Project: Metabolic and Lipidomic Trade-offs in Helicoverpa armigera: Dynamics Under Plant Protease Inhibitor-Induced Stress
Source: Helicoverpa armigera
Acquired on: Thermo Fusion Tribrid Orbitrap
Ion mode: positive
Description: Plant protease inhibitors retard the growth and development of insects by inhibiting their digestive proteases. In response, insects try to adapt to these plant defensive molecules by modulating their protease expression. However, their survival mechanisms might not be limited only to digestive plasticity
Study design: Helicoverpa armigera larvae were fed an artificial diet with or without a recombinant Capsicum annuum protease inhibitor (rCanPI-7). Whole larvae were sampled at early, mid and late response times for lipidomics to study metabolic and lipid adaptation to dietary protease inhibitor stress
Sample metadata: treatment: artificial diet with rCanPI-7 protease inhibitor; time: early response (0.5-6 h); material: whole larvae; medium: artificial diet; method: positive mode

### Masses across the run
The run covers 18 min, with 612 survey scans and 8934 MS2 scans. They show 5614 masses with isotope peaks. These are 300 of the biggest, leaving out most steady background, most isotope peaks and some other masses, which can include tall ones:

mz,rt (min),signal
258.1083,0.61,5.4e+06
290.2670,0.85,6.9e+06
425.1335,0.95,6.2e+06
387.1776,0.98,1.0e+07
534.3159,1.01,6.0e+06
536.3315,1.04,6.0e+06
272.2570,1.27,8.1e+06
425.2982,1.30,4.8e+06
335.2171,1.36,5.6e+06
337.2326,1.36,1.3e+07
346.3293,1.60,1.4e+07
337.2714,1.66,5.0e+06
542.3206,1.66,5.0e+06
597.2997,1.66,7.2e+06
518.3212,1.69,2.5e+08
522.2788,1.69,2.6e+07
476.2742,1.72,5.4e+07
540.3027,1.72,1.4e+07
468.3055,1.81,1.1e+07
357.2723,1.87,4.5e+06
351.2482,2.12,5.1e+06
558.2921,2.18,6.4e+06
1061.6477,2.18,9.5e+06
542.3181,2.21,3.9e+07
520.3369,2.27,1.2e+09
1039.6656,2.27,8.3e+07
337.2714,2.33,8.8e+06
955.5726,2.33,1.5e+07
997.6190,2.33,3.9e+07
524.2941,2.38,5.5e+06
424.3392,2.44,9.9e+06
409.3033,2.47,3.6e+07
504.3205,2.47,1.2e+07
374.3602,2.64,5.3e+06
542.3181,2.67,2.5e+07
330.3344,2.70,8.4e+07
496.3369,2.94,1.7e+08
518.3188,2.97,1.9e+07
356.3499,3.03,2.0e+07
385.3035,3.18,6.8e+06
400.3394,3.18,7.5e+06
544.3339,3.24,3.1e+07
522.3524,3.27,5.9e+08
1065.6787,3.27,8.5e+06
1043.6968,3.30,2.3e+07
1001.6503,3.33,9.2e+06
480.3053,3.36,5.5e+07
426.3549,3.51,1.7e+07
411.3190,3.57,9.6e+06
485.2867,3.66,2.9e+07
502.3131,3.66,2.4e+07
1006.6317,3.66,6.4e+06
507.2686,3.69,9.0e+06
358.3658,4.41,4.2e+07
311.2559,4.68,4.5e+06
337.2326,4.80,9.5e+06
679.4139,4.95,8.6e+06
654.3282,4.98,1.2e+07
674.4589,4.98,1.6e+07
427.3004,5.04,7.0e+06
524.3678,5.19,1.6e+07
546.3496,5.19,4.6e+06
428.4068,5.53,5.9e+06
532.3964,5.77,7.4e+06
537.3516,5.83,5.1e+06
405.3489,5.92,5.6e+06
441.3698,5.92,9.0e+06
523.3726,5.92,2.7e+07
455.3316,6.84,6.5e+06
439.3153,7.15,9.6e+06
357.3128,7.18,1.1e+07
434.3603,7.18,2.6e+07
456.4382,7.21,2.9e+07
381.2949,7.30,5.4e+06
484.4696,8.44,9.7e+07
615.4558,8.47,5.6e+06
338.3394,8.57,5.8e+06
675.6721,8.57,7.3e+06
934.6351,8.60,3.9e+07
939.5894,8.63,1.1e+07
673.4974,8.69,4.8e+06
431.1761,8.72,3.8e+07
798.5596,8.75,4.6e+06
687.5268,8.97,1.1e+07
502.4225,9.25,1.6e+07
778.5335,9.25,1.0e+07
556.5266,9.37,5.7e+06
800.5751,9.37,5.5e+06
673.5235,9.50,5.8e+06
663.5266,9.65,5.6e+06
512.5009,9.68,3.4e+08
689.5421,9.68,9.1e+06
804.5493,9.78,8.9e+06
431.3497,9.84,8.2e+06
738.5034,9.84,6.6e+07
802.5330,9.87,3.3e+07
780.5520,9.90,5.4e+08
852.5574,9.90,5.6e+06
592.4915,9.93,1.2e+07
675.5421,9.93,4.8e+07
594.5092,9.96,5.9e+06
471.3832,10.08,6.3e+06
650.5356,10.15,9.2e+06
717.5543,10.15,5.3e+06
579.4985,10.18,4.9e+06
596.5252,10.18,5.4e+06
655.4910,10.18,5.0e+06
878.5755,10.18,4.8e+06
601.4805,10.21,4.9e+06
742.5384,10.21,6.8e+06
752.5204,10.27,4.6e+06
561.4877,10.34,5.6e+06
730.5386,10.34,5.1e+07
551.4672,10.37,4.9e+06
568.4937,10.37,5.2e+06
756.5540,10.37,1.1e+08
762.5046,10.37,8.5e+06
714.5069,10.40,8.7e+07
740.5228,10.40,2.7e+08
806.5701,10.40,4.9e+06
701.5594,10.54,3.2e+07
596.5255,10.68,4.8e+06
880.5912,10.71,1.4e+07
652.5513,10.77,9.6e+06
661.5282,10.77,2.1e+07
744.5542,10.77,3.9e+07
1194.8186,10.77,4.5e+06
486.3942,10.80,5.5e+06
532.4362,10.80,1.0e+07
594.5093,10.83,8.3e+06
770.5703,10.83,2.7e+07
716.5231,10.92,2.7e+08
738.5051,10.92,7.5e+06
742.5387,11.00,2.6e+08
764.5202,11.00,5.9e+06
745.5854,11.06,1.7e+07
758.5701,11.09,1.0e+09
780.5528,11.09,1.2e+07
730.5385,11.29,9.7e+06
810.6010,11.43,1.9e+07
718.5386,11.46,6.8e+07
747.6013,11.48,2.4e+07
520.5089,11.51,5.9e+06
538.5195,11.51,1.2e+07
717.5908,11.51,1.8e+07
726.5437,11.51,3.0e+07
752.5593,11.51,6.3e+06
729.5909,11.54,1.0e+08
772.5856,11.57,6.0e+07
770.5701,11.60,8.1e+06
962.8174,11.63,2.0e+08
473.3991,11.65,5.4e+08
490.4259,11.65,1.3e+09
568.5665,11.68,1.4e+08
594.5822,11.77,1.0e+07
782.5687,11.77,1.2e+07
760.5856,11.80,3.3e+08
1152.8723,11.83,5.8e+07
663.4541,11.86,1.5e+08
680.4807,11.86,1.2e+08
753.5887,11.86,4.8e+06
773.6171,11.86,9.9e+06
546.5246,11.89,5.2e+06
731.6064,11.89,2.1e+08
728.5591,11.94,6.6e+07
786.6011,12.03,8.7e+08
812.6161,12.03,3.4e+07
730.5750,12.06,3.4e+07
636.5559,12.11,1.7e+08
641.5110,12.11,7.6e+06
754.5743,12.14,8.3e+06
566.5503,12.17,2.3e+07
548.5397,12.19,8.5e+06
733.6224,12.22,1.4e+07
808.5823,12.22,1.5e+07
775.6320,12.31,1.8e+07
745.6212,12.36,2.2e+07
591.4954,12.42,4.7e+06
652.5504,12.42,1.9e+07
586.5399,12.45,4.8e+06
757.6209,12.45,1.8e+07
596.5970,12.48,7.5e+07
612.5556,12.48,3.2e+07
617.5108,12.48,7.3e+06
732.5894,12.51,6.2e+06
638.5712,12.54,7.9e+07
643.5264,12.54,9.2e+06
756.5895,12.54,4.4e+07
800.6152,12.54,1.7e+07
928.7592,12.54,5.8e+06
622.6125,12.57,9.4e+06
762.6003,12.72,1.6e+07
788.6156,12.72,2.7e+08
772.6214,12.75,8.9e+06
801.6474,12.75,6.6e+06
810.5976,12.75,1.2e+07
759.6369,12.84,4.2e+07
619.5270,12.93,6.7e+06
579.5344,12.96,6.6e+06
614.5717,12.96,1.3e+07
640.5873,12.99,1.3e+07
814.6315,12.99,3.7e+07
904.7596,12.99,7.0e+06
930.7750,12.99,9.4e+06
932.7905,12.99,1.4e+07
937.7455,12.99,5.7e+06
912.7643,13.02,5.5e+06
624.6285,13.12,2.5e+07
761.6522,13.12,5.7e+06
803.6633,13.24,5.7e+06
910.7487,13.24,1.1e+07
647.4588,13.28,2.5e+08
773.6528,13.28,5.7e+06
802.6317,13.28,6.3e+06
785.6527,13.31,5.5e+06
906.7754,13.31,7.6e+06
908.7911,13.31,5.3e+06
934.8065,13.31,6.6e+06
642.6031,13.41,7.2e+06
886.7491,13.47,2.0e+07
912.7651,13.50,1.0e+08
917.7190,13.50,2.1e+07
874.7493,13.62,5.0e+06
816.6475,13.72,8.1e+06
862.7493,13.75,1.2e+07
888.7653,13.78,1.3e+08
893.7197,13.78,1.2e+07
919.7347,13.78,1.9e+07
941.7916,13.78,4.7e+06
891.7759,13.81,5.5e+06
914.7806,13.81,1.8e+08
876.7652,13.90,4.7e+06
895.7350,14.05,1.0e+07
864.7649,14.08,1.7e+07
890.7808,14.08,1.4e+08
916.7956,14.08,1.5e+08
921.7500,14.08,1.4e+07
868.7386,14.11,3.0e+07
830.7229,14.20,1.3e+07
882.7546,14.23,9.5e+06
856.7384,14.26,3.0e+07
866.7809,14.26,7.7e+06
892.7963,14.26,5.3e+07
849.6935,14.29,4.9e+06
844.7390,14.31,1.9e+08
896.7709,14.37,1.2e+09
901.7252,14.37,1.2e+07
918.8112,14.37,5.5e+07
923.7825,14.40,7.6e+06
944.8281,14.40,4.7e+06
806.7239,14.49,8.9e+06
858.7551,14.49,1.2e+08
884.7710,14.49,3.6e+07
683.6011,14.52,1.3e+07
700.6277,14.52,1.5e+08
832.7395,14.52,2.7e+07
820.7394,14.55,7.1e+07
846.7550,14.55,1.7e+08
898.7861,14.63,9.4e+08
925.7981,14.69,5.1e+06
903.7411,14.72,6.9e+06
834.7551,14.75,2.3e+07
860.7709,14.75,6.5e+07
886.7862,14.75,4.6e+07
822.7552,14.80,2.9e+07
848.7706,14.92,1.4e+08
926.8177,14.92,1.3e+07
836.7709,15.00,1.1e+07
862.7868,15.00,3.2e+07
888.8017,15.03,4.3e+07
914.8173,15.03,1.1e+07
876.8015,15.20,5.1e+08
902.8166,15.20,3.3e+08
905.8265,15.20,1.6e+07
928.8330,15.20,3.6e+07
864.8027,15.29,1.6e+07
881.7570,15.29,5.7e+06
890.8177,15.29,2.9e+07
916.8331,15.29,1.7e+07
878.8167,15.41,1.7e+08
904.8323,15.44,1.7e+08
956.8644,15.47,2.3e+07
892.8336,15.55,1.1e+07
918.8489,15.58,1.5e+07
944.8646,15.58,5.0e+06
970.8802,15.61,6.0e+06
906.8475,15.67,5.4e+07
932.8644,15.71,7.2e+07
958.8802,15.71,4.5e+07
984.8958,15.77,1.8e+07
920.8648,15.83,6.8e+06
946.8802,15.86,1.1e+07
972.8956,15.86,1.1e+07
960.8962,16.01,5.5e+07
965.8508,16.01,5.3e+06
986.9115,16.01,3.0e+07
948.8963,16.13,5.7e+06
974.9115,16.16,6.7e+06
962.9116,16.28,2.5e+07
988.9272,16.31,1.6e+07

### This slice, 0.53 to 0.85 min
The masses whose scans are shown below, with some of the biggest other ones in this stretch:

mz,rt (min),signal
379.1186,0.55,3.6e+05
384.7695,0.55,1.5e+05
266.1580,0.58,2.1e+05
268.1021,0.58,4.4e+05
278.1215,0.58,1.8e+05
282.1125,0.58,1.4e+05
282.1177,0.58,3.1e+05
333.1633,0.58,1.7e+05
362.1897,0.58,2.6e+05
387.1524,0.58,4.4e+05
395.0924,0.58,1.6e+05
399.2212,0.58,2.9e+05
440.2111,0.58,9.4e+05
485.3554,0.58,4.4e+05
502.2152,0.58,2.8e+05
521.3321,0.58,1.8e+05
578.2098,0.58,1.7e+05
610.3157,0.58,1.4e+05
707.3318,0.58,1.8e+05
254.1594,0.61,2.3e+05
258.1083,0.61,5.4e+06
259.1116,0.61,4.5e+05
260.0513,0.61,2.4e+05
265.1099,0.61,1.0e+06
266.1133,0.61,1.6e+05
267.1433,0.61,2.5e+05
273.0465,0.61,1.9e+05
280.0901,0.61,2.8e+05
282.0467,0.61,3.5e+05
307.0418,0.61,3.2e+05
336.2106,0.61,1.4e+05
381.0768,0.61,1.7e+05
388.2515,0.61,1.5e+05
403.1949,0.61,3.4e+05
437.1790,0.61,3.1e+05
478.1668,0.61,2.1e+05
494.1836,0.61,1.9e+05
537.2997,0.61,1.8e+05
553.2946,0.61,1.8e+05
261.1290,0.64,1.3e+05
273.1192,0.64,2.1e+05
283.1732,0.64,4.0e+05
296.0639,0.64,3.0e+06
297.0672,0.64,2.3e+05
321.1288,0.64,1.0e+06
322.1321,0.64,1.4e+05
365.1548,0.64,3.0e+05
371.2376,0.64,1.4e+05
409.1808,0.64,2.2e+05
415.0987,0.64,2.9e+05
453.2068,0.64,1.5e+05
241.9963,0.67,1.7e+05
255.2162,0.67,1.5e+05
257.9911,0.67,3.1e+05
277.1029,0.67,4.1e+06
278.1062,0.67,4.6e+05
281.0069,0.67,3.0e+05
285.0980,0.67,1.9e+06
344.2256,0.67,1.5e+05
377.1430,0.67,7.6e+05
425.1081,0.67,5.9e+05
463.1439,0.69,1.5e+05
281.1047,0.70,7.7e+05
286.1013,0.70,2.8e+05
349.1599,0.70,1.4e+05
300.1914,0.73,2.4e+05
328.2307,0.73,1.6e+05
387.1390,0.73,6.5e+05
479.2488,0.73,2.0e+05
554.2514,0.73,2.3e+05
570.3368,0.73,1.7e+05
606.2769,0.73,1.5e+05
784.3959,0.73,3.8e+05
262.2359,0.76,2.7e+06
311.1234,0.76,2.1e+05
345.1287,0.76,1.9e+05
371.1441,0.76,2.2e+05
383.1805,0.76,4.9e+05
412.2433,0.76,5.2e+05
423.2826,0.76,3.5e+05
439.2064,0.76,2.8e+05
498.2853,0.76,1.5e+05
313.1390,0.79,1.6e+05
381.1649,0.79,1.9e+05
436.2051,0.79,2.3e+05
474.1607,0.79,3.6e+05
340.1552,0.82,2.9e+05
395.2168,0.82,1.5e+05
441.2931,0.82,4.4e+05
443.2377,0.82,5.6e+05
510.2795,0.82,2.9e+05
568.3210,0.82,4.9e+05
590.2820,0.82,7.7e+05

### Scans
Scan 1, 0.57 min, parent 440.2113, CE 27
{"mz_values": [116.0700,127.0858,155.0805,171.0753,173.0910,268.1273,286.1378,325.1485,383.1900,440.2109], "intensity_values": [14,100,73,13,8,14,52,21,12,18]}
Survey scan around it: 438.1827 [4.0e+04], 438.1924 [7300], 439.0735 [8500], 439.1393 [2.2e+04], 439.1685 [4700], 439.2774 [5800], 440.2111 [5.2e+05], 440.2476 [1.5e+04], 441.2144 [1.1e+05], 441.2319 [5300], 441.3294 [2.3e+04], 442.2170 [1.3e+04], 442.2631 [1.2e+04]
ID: Likely NCC(=O)N1CCCC1C(=O)N1CC(O)CC1C(=O)NCC(=O)N1CCCC1C(=O)O or a close isomer (C19H29N5O7, [M+H]+).

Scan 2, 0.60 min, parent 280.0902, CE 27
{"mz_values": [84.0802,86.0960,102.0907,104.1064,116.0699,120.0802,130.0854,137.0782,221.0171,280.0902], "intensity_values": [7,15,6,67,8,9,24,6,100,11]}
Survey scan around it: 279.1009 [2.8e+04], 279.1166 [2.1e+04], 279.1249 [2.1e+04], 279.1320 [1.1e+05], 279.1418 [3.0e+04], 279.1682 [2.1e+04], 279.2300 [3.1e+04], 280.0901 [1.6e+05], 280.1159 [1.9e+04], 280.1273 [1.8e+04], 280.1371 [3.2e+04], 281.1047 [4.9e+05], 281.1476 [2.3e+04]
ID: Likely Glycero-3-phosphocholine, C[N+](C)(C)CCOP(=O)([O-])OCC(O)CO or a close isomer (C8H20NO6P, [M+Na]+).
Structure candidates for C8H20NO6P [M+Na]+, most likely first: 0.37 Glycero-3-phosphocholine, C[N+](C)(C)CCOP(=O)([O-])OCC(O)CO | 0.07 beta-glycerylphosphocholine, C[N+](C)(C)CCOP(=O)([O-])OC(CO)CO | 0.56 other

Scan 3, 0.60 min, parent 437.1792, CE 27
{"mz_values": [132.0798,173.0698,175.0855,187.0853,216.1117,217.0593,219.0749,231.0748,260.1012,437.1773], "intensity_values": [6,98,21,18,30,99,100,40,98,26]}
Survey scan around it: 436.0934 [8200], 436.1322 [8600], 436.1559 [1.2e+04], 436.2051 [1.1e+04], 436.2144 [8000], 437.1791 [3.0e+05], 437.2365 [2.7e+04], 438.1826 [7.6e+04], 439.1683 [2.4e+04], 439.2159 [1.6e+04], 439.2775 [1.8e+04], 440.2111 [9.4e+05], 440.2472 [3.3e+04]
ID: C18H30KN4O6+; most likely C18H30N4O6 as [M+K]+. No structure assigned. Another ion of the same compound would help confirm this.

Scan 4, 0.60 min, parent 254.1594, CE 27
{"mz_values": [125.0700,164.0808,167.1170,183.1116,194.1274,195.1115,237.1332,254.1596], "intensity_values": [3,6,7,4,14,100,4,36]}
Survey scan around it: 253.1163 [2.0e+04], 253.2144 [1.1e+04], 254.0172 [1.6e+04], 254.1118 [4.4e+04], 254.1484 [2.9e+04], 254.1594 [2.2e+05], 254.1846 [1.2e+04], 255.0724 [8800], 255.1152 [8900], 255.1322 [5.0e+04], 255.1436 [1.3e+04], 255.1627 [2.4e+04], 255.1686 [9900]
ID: Tentatively Verpacamide A, NC(N)=NCCCC1NC(=O)C2CCCN2C1=O or a related isomer (C11H19N5O2, [M+H]+).

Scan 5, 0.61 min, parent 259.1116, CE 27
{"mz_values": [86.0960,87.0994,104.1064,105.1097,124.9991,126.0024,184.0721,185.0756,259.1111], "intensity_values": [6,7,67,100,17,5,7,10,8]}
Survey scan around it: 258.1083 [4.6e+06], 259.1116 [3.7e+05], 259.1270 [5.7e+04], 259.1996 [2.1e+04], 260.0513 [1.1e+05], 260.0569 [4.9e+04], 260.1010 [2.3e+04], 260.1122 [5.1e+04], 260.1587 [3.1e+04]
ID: Best ion formula, uncertain: C8H21NO6P+. What was isolated is the M+1 isotope of that ion.

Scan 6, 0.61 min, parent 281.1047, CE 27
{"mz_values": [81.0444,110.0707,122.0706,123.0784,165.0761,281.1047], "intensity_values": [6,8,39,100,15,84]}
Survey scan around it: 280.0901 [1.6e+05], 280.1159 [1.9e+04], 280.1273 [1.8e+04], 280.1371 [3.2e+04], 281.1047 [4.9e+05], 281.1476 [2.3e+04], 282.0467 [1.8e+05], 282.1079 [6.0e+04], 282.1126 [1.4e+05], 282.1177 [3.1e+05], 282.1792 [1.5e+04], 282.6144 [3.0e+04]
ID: Best ion formula, uncertain: C12H17N4O2S+.
Structure candidates for C12H16N4O2S [M+H]+, most likely first: 0.44 Cc1ncc(Cn2c(C)c(CCO)sc2=O)c(N)n1 | 0.56 other

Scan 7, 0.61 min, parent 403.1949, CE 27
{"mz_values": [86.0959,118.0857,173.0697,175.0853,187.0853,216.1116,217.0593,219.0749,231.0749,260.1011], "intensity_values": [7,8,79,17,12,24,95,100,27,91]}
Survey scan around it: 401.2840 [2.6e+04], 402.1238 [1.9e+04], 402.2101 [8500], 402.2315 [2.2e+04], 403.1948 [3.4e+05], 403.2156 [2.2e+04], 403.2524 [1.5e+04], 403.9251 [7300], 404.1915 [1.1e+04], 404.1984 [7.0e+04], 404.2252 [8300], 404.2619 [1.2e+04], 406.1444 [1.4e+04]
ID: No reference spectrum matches. No formula scored well. By mass alone: 118.0857 C5H12NO2+, 86.0959 C5H12N+.

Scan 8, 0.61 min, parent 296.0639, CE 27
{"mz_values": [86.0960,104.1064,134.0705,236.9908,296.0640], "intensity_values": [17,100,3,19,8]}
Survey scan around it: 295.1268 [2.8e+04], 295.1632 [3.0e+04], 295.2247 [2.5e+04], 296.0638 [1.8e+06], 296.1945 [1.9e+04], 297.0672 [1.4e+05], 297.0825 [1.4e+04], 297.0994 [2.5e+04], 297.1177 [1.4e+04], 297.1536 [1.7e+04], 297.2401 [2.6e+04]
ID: Elutes with scan 2, and the two masses fit one molecule, C8H20NO6P, as [M+Na]+ there and [M+K]+ here. Assigned ions: 236.9908 C5H11KO6P+, 104.1064 C5H14NO+, 86.0960 C5H12N+. Likely Glycero-3-phosphocholine, C[N+](C)(C)CCOP(=O)([O-])OCC(O)CO (C8H20NO6P, [M+K]+). Class: Glycerophospholipids.
Structure candidates for C8H20NO6P [M+K]+, most likely first: 0.87 Glycero-3-phosphocholine, C[N+](C)(C)CCOP(=O)([O-])OCC(O)CO | 0.13 other

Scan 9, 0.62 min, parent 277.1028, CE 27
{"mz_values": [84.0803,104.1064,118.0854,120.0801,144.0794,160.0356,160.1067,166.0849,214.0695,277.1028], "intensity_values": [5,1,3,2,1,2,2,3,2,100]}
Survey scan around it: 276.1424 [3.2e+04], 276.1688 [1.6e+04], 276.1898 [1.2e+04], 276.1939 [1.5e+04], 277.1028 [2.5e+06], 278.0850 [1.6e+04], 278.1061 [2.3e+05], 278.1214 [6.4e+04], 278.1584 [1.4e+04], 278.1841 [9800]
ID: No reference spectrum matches. Formula candidates: C10H17N2O7+, score 0.87; C11H21N2O2S2+, score 0.12. If right, neutral C10H16N2O7, [M+H]+. By mass alone: 118.0854 C5H12NO2+, 104.1064 C5H14NO+, 84.0803 C5H10N+.

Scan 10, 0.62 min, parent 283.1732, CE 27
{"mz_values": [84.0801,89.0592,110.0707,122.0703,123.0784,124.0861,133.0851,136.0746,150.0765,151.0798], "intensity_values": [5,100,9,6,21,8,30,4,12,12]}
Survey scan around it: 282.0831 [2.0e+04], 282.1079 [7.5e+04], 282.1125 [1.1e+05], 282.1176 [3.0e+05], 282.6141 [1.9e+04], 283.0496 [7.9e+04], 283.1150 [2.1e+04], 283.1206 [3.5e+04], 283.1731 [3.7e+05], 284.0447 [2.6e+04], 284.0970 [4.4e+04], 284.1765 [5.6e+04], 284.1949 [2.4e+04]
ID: Best ion formula, uncertain: C12H27O7+. Possibly formed in the source.

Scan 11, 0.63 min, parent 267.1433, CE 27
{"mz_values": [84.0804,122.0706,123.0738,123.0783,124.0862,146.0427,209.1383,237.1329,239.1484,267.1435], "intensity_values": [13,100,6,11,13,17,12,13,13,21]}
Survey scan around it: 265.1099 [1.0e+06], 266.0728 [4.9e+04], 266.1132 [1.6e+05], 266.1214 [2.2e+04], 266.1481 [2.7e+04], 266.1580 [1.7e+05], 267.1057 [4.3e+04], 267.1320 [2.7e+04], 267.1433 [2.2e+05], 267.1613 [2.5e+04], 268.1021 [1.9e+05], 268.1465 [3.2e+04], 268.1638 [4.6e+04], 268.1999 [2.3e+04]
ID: Best ion formula, uncertain: C12H19N4O3+.

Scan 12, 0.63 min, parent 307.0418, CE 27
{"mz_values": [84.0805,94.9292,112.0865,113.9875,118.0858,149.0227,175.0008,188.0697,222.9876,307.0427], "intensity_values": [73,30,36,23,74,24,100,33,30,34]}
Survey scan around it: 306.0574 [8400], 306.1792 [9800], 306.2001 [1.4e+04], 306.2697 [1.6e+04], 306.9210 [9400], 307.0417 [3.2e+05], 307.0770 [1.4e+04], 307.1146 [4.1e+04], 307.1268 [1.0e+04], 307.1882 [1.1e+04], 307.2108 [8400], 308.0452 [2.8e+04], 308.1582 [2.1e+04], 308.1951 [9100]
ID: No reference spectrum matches. No formula scored well. By mass alone: 84.0805 C5H10N+.

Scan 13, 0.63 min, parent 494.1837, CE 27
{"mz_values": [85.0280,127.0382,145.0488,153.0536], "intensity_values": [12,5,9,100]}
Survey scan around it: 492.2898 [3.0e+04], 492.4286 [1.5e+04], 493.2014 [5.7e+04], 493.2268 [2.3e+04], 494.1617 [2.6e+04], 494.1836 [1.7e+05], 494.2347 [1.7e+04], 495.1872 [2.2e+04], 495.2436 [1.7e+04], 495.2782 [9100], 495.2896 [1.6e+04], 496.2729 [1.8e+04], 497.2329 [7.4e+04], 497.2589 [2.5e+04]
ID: C20H32NO13+; most likely C20H28O13 as [M+NH4]+. No structure assigned. A better scan would help confirm this.

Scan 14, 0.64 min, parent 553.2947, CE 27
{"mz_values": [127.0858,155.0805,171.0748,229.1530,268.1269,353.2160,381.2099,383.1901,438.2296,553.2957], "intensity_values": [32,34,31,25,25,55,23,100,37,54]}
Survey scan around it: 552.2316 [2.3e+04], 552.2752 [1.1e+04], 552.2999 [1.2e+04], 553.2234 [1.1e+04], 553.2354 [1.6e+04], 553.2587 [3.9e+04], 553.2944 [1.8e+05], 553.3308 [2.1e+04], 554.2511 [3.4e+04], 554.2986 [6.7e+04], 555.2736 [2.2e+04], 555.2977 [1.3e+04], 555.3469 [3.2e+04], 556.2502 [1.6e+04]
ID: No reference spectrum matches. Formula candidates: C28H45N2O7S+, score 0.18.

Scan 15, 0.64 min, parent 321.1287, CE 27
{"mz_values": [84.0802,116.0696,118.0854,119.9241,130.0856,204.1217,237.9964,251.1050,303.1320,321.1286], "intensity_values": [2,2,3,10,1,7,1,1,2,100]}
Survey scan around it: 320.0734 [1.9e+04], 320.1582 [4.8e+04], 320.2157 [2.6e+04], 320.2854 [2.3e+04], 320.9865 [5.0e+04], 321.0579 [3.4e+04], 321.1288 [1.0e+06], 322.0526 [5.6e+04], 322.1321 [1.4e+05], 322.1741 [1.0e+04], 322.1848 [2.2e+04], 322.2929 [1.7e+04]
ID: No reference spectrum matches. No formula scored well. By mass alone: 118.0854 C5H12NO2+, 116.0696 C5H10NO2+, 84.0802 C5H10N+.

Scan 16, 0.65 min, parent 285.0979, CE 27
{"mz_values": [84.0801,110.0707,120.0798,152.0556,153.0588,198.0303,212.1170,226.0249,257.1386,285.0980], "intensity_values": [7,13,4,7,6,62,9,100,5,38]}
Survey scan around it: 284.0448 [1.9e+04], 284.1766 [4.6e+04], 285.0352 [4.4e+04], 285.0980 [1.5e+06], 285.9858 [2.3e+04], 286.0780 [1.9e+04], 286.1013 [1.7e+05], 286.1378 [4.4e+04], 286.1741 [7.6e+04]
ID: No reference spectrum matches. Formula candidates: C14H13N4O3+, score 0.27. By mass alone: 84.0801 C5H10N+.

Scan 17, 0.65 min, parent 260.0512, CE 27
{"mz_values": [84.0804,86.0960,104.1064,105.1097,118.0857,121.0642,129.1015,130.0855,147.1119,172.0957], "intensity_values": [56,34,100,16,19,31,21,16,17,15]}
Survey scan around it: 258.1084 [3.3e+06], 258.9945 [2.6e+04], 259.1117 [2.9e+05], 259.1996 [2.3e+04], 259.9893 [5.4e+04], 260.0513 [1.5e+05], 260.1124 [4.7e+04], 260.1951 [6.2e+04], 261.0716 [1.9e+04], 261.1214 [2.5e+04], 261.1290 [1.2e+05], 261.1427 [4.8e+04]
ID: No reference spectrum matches. Formula candidates: C9H14N3O2S2+, score 0.08. By mass alone: 118.0857 C5H12NO2+, 104.1064 C5H14NO+. The spectrum may be mixed.

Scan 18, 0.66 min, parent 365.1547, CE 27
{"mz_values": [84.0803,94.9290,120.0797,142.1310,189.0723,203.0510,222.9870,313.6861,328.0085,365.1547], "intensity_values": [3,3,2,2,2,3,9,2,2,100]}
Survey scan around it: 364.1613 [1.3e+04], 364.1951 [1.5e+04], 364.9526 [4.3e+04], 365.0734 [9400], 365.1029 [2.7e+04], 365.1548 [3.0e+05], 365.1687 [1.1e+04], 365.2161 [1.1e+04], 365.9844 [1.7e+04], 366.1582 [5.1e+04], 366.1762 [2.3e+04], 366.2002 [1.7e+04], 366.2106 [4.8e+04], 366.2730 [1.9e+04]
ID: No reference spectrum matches. No formula scored well. By mass alone: 120.0797 C8H10N+, 84.0803 C5H10N+.

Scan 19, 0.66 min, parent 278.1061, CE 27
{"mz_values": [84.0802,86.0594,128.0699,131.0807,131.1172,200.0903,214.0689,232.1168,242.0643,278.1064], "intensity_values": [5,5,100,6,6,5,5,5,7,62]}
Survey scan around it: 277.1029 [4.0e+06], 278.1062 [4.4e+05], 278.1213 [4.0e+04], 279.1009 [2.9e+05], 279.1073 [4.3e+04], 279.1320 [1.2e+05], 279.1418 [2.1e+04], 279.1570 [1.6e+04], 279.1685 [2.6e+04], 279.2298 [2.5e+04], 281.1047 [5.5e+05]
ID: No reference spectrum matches. Formula candidates: C11H20NO5S+, score 0.29.

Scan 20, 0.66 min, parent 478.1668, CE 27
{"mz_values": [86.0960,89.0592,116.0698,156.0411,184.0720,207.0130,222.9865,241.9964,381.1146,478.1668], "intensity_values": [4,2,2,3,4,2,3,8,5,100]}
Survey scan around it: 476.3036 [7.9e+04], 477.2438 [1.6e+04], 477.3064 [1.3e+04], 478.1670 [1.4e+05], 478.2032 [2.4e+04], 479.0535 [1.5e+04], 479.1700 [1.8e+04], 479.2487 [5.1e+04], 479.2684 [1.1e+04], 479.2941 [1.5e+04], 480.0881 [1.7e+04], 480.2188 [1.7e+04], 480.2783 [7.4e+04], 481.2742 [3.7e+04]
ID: Elutes with scan 1, and together they fit one molecule, C19H29N5O7, as [M+H]+ there and [M+K]+ here. From this scan alone: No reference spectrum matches. Formula candidates: C18H28N3O12+, score 0.14. By mass alone: 116.0698 C5H10NO2+, 89.0592 C4H9O2+, 86.0960 C5H12N+.

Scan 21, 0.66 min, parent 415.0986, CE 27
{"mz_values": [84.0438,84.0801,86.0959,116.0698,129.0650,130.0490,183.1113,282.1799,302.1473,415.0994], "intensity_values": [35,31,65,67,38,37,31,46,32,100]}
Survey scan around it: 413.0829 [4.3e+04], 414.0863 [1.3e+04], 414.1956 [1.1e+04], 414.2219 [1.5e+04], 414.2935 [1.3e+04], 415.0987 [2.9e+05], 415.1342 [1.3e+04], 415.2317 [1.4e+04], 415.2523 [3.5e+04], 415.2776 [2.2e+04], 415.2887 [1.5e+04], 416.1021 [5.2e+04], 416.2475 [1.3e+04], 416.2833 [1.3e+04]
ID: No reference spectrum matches. No formula scored well. By mass alone: 130.0490 C5H8NO3+, 116.0698 C5H10NO2+, 86.0959 C5H12N+, 84.0801 C5H10N+, 84.0438 C4H6NO+.

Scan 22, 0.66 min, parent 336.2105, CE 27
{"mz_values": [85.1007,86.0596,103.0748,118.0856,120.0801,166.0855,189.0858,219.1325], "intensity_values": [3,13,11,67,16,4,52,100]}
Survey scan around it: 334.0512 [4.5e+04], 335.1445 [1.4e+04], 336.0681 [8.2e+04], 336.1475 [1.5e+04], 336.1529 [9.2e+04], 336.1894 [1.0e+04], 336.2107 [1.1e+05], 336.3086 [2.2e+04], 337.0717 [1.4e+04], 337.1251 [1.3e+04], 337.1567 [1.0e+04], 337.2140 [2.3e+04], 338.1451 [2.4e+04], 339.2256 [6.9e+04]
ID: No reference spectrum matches. Formula candidates: C14H30N3O6+, score 0.13. By mass alone: 120.0801 C8H10N+, 118.0856 C5H12NO2+, 86.0596 C4H8NO+. The spectrum may be mixed.

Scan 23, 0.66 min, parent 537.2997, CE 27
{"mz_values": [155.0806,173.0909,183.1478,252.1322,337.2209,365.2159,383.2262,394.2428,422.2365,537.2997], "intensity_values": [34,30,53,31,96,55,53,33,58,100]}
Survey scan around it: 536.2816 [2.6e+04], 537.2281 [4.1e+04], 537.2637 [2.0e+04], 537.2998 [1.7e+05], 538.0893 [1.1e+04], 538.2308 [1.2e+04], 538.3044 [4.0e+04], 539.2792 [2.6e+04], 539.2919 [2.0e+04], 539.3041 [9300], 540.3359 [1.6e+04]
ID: Assigned ions: 422.2365 C20H32N5O5+, 383.2262 C18H31N4O5+, 365.2159 C18H29N4O4+, 183.1478 C10H19N2O+. Tentatively CCC(C)C(NC(=O)C1CCCN1C(=O)CNC(=O)C1CCCN1)C(=O)NCC(=O)N1CCCC1C(=O)O or a related isomer (C25H40N6O7, [M+H]+).
Structure candidates for C25H40N6O7 [M+H]+, most likely first: 0.29 CCC(C)C(NC(=O)C1CCCN1C(=O)CNC(=O)C1CCCN1)C(=O)NCC(=O)N1CCCC1C(=O)O | 0.07 CC(C)CC(NC(=O)C1CCCN1C(=O)CNC(=O)C1CCCN1)C(=O)NCC(=O)N1CCCC1C(=O)O (in silico) | 0.64 other

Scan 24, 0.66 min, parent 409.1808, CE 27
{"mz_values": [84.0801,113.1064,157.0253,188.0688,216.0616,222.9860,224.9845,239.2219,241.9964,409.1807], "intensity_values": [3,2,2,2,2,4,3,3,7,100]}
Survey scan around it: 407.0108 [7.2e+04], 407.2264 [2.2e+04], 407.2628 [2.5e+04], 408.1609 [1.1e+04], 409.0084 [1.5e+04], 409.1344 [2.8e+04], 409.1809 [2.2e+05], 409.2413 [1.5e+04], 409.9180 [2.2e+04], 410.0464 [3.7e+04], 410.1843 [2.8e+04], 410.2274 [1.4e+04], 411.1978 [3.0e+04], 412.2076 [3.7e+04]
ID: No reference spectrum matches. No formula scored well. By mass alone: 113.1064 C6H13N2+, 84.0801 C5H10N+.

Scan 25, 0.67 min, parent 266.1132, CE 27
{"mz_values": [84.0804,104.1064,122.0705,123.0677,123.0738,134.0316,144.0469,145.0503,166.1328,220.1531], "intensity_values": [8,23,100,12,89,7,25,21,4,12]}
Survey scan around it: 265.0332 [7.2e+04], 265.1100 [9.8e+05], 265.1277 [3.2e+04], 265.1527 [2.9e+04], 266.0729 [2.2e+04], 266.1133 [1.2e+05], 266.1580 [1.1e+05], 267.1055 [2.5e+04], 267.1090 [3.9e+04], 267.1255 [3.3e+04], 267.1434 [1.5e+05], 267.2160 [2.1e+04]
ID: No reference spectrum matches. No formula scored well. By mass alone: 104.1064 C5H14NO+, 84.0804 C5H10N+. The spectrum may be mixed.

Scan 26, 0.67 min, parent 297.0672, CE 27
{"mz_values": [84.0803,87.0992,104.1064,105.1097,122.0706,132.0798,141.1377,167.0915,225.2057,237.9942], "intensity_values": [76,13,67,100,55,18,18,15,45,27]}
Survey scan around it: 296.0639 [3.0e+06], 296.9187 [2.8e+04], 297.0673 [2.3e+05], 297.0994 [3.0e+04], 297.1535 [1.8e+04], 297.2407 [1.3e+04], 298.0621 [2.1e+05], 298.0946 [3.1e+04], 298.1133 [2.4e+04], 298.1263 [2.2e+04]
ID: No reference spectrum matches. No formula scored well. Losses from the precursor: C3H9N to 237.9942. By mass alone: 132.0798 C9H10N+, 84.0803 C5H10N+.

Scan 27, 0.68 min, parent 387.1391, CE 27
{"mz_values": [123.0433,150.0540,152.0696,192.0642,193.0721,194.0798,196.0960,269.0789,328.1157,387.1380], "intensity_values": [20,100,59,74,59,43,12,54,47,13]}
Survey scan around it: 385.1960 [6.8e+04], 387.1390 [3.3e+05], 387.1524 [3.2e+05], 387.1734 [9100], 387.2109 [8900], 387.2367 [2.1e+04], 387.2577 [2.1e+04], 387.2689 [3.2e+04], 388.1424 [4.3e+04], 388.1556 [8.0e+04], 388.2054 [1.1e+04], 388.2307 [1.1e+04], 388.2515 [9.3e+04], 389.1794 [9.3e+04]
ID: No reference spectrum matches. No formula scored well. The spectrum may be mixed.

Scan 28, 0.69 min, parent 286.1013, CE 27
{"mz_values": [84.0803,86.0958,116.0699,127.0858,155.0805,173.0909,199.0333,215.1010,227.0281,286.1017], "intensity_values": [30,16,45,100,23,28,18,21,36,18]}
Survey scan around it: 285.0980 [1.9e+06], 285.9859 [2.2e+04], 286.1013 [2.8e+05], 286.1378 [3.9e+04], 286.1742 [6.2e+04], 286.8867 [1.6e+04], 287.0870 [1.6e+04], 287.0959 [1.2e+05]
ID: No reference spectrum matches. No formula scored well. Losses from the precursor: C3H9N to 227.0281. By mass alone: 116.0699 C5H10NO2+, 86.0958 C5H12N+, 84.0803 C5H10N+.

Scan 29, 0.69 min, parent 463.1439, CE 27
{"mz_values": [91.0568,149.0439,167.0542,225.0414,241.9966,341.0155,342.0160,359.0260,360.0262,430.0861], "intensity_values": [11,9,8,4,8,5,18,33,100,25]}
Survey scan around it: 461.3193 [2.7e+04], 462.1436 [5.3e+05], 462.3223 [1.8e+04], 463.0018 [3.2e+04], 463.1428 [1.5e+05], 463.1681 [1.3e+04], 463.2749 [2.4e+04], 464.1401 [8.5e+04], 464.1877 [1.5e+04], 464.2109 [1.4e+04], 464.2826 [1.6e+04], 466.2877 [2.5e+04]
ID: Likely siloxane background ion. A better scan would help confirm this.

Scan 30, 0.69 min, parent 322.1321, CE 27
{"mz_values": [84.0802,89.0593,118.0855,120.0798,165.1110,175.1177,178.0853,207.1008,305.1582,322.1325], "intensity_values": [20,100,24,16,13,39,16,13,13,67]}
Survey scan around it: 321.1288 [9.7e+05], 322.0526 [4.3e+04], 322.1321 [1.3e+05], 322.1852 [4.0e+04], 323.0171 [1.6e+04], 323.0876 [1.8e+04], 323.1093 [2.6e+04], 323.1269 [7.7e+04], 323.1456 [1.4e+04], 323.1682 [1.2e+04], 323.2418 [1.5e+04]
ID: Best ion formula, uncertain: C13H24NO6S+. This spectrum alone may not be enough to confirm it.

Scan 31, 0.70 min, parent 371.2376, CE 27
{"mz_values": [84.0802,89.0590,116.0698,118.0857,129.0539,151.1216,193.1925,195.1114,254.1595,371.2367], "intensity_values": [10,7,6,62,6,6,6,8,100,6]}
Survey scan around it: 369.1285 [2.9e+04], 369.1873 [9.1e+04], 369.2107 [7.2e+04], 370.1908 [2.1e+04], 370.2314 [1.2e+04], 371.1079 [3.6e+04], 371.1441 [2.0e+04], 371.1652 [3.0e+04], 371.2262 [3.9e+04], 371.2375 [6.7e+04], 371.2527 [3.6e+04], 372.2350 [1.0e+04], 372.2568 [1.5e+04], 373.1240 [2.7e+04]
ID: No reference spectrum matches. Formula candidates: C19H35N2O3S+, score 0.10. By mass alone: 118.0857 C5H12NO2+, 116.0698 C5H10NO2+, 89.0590 C4H9O2+, 84.0802 C5H10N+. The spectrum may be mixed.

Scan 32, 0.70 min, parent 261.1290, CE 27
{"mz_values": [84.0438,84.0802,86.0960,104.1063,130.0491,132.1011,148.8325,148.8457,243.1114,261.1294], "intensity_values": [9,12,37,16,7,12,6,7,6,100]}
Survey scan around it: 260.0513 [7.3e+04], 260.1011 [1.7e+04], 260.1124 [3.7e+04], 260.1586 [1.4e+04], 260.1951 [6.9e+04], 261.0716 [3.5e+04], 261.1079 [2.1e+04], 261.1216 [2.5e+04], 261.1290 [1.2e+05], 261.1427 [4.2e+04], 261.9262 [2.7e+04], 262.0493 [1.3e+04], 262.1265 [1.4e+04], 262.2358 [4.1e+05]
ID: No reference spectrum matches. No formula scored well. The spectrum may be mixed.

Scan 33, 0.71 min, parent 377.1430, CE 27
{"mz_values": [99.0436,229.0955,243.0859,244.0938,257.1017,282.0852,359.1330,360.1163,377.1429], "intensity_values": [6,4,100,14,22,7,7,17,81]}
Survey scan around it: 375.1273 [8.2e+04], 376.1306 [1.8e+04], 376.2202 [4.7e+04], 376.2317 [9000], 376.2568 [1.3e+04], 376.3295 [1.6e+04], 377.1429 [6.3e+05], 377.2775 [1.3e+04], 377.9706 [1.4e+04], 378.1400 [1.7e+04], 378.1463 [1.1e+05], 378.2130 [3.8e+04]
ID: Likely Riboflavin, Cc1cc2nc3c(=O)[nH]c(=O)nc-3n(CC(O)C(O)C(O)CO)c2cc1C (C17H20N4O6, [M+H]+).
Structure candidates for C17H20N4O6 [M+H]+, most likely first: 0.85 Riboflavin, Cc1cc2nc3c(=O)[nH]c(=O)nc-3n(CC(O)C(O)C(O)CO)c2cc1C | 0.15 other

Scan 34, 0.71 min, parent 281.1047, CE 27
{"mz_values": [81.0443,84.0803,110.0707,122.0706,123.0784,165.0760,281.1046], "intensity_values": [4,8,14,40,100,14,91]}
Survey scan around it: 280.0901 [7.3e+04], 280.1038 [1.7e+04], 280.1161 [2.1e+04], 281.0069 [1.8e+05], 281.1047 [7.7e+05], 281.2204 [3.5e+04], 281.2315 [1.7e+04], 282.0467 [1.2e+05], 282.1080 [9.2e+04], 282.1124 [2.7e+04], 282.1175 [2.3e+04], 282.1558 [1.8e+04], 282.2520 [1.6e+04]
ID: Fragment formulas: 165.0760 C7H9N4O+, 122.0706 C6H8N3+, 110.0707 C5H8N3+, 84.0803 C5H10N+, 81.0443 C4H5N2+. Best ion formula, uncertain: C12H17N4O2S+.
Structure candidates for C12H16N4O2S [M+H]+, most likely first: 0.44 Cc1ncc(Cn2c(C)c(CCO)sc2=O)c(N)n1 | 0.56 other

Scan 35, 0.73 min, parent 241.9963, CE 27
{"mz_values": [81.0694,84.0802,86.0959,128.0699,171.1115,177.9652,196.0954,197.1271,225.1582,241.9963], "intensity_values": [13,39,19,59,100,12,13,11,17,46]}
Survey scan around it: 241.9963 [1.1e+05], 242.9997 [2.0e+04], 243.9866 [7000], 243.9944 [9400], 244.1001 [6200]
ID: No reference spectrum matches. No formula scored well.

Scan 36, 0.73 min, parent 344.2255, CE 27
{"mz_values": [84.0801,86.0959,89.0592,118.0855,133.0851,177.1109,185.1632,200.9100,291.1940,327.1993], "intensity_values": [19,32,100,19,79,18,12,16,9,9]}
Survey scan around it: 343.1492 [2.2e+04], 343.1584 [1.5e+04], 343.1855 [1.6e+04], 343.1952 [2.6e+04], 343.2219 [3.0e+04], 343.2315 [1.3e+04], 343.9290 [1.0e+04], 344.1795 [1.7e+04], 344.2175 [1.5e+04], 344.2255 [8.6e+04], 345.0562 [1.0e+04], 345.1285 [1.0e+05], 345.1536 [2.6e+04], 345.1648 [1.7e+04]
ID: Assigned ions: 133.0851 C6H13O3+, 89.0592 C4H9O2+. Best ion formula, uncertain: C14H34NO8+.

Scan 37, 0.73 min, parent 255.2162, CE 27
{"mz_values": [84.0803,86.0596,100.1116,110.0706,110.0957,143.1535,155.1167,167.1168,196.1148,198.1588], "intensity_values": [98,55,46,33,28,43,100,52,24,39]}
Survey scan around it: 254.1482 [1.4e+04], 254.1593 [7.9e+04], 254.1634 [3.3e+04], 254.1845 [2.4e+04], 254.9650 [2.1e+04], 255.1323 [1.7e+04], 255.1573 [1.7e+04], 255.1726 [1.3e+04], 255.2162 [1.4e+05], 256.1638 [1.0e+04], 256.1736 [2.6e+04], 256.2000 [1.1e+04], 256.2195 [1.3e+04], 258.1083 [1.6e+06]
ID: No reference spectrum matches. No formula scored well. By mass alone: 143.1535 C8H19N2+, 110.0957 C7H12N+, 100.1116 C6H14N+, 86.0596 C4H8NO+, 84.0803 C5H10N+.

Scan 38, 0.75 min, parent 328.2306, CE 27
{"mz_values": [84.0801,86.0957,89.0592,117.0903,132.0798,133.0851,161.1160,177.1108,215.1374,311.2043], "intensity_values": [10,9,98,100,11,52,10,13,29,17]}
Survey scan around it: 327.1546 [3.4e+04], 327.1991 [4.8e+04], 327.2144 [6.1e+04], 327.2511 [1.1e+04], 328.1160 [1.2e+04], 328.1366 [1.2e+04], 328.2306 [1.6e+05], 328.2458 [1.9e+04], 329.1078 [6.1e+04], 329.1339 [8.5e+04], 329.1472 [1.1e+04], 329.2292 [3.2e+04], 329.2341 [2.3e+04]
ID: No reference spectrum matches. No formula scored well. Losses from the precursor: NH3 to 311.2043. By mass alone: 89.0592 C4H9O2+, 86.0957 C5H12N+, 84.0801 C5H10N+.

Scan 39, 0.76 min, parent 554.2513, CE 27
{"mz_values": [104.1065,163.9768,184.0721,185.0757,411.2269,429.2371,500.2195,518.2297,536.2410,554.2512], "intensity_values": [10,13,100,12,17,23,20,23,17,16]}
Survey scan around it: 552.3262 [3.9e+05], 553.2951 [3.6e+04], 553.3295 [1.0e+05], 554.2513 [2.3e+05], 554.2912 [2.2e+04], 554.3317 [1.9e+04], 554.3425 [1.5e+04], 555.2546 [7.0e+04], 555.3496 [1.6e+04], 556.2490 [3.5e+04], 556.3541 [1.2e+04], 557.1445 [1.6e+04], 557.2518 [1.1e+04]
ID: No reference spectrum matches. Formula candidates: C26H40N3O8S+, score 0.14. Losses from the precursor: H2O to 536.2410, 2 H2O to 518.2297, 3 H2O to 500.2195. By mass alone: 104.1065 C5H14NO+.

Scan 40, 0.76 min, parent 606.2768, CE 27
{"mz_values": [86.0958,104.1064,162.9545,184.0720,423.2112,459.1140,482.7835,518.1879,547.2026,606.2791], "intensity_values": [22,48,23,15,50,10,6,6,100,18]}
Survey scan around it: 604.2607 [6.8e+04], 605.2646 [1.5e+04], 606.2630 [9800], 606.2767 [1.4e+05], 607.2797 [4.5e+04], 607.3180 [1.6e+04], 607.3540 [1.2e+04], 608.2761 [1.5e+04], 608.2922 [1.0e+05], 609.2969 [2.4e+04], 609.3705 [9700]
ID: A weak lead: PC 18:1;O2, C26H50NO10P, [M+K]+. Another ion of the same compound would help confirm this.

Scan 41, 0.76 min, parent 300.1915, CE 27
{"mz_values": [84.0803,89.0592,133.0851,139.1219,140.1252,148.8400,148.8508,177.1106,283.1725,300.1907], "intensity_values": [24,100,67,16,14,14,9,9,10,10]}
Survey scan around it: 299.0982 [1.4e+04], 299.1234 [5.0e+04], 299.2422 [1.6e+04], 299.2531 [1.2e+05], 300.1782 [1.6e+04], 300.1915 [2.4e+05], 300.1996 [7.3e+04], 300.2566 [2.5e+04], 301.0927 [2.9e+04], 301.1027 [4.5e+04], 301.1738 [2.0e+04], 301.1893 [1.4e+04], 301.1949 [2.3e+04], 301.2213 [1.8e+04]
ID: Best ion formula, uncertain: C14H26N3O4+. A better scan would help confirm this.

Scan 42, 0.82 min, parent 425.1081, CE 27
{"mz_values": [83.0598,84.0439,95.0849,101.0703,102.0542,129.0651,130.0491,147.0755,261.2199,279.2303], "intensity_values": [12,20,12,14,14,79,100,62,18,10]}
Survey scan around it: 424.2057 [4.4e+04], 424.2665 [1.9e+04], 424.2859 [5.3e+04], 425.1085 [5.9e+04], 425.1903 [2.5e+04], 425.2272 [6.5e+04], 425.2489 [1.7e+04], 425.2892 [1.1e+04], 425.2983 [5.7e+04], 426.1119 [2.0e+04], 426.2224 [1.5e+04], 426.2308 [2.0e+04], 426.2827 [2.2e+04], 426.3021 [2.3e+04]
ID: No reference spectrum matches. No formula scored well. By mass alone: 130.0491 C5H8NO3+, 102.0542 C4H8NO2+, 101.0703 C4H9N2O+, 84.0439 C4H6NO+, 83.0598 C4H7N2+. The spectrum may be mixed.

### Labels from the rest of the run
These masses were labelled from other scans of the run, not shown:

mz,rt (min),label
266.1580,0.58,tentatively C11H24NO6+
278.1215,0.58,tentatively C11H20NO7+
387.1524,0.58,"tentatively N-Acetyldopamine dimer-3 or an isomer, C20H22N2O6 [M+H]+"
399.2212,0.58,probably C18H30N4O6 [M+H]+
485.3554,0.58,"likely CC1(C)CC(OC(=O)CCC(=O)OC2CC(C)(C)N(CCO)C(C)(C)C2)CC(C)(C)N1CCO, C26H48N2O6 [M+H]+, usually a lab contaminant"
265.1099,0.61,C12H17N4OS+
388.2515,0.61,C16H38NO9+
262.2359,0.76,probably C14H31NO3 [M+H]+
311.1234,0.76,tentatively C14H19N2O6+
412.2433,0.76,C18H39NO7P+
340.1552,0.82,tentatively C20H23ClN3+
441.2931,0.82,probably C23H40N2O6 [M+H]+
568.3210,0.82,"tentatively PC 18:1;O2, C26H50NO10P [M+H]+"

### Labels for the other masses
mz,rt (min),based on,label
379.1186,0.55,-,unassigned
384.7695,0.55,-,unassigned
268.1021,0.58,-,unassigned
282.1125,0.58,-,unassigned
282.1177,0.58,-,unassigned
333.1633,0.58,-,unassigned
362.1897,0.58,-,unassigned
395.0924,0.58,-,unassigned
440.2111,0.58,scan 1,"likely NCC(=O)N1CCCC1C(=O)N1CC(O)CC1C(=O)NCC(=O)N1CCCC1C(=O)O or an isomer, C19H29N5O7 [M+H]+"
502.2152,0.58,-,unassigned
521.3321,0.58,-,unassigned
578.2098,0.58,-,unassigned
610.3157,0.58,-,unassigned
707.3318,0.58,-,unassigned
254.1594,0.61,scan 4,"tentatively Verpacamide A or an isomer, C11H19N5O2 [M+H]+"
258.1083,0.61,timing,probably [M+H]+ of the molecule that gives 296.0639 (likely Glycero-3-phosphocholine)
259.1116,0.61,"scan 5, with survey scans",probably an isotope peak of 258.1083
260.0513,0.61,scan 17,unassigned
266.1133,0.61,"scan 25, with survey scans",probably an isotope peak of 265.1099
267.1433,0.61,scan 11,tentatively C12H19N4O3+
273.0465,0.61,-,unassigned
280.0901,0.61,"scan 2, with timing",probably [M+Na]+ of the molecule that gives 296.0639 (likely Glycero-3-phosphocholine)
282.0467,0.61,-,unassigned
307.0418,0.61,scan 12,unassigned
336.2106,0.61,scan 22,unassigned
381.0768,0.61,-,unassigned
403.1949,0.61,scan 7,unassigned
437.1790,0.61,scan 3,probably C18H30N4O6 [M+K]+
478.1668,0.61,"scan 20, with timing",probably [M+K]+ of the molecule that gives 440.2111 (C19H29N5O7)
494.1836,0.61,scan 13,probably C20H28O13 [M+NH4]+
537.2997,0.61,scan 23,"tentatively CCC(C)C(NC(=O)C1CCCN1C(=O)CNC(=O)C1CCCN1)C(=O)NCC(=O)N1CCCC1C(=O)O or an isomer, C25H40N6O7 [M+H]+"
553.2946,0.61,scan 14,unassigned
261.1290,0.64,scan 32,unassigned
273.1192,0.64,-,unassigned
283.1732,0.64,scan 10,tentatively C12H27O7+
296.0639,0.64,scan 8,"likely Glycero-3-phosphocholine, C8H20NO6P [M+K]+"
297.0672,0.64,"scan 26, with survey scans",probably an isotope peak of 296.0639
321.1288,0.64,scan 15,unassigned
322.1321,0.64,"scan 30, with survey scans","probably an isotope peak of 321.1288, and not the ion that its scan alone suggests"
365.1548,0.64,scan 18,unassigned
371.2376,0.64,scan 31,unassigned
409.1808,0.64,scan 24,unassigned
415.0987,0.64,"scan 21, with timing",probably [M+K]+ of the molecule that gives 377.1430 (likely Riboflavin)
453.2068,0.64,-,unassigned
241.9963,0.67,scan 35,unassigned
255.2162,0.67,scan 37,unassigned
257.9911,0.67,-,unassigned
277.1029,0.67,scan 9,unassigned
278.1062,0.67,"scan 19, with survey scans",probably an isotope peak of 277.1029
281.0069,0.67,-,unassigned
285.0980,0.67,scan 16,unassigned
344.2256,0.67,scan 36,tentatively C14H34NO8+
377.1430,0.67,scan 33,"likely Riboflavin, C17H20N4O6 [M+H]+"
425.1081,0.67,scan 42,unassigned
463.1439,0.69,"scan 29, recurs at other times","probably a siloxane background ion (perhaps background, or a peak's tail)"
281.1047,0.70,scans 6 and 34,tentatively C12H17N4O2S+
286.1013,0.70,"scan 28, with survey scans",probably an isotope peak of 285.0980
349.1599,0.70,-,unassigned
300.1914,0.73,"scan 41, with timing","tentatively C14H26N3O4+, though it may just be [M+K]+ of the molecule that gives 262.2359 (C14H31NO3)"
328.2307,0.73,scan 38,unassigned
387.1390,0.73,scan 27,unassigned
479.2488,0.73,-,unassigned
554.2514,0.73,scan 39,unassigned
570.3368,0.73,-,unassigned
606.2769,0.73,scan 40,"tentatively PC 18:1;O2, C26H50NO10P [M+K]+"
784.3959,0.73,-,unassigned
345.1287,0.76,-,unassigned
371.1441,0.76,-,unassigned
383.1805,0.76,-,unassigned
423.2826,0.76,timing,probably [M+H-H2O]+ of the molecule that gives 441.2931 (C23H40N2O6)
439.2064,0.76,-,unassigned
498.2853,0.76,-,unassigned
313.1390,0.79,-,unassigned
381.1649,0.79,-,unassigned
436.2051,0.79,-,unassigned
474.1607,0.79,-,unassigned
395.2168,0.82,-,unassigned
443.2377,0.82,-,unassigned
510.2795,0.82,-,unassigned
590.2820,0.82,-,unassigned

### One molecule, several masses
- At 0.58 min, 2 masses probably come from one molecule, likely NCC(=O)N1CCCC1C(=O)N1CC(O)CC1C(=O)NCC(=O)N1CCCC1C(=O)O or an isomer (C19H29N5O7): 440.2111 [M+H]+ and 478.1668 [M+K]+.
- At 0.64 min, 3 masses probably come from one molecule, likely Glycero-3-phosphocholine (C8H20NO6P): 296.0639 [M+K]+, 258.1083 [M+H]+ and 280.0901 [M+Na]+.
- At 0.67 min, 2 masses probably come from one molecule, likely Riboflavin (C17H20N4O6): 377.1430 [M+H]+ and 415.0987 [M+K]+.
- At 0.82 min, 2 masses probably come from one molecule, C23H40N2O6: 441.2931 [M+H]+ and 423.2826 [M+H-H2O]+.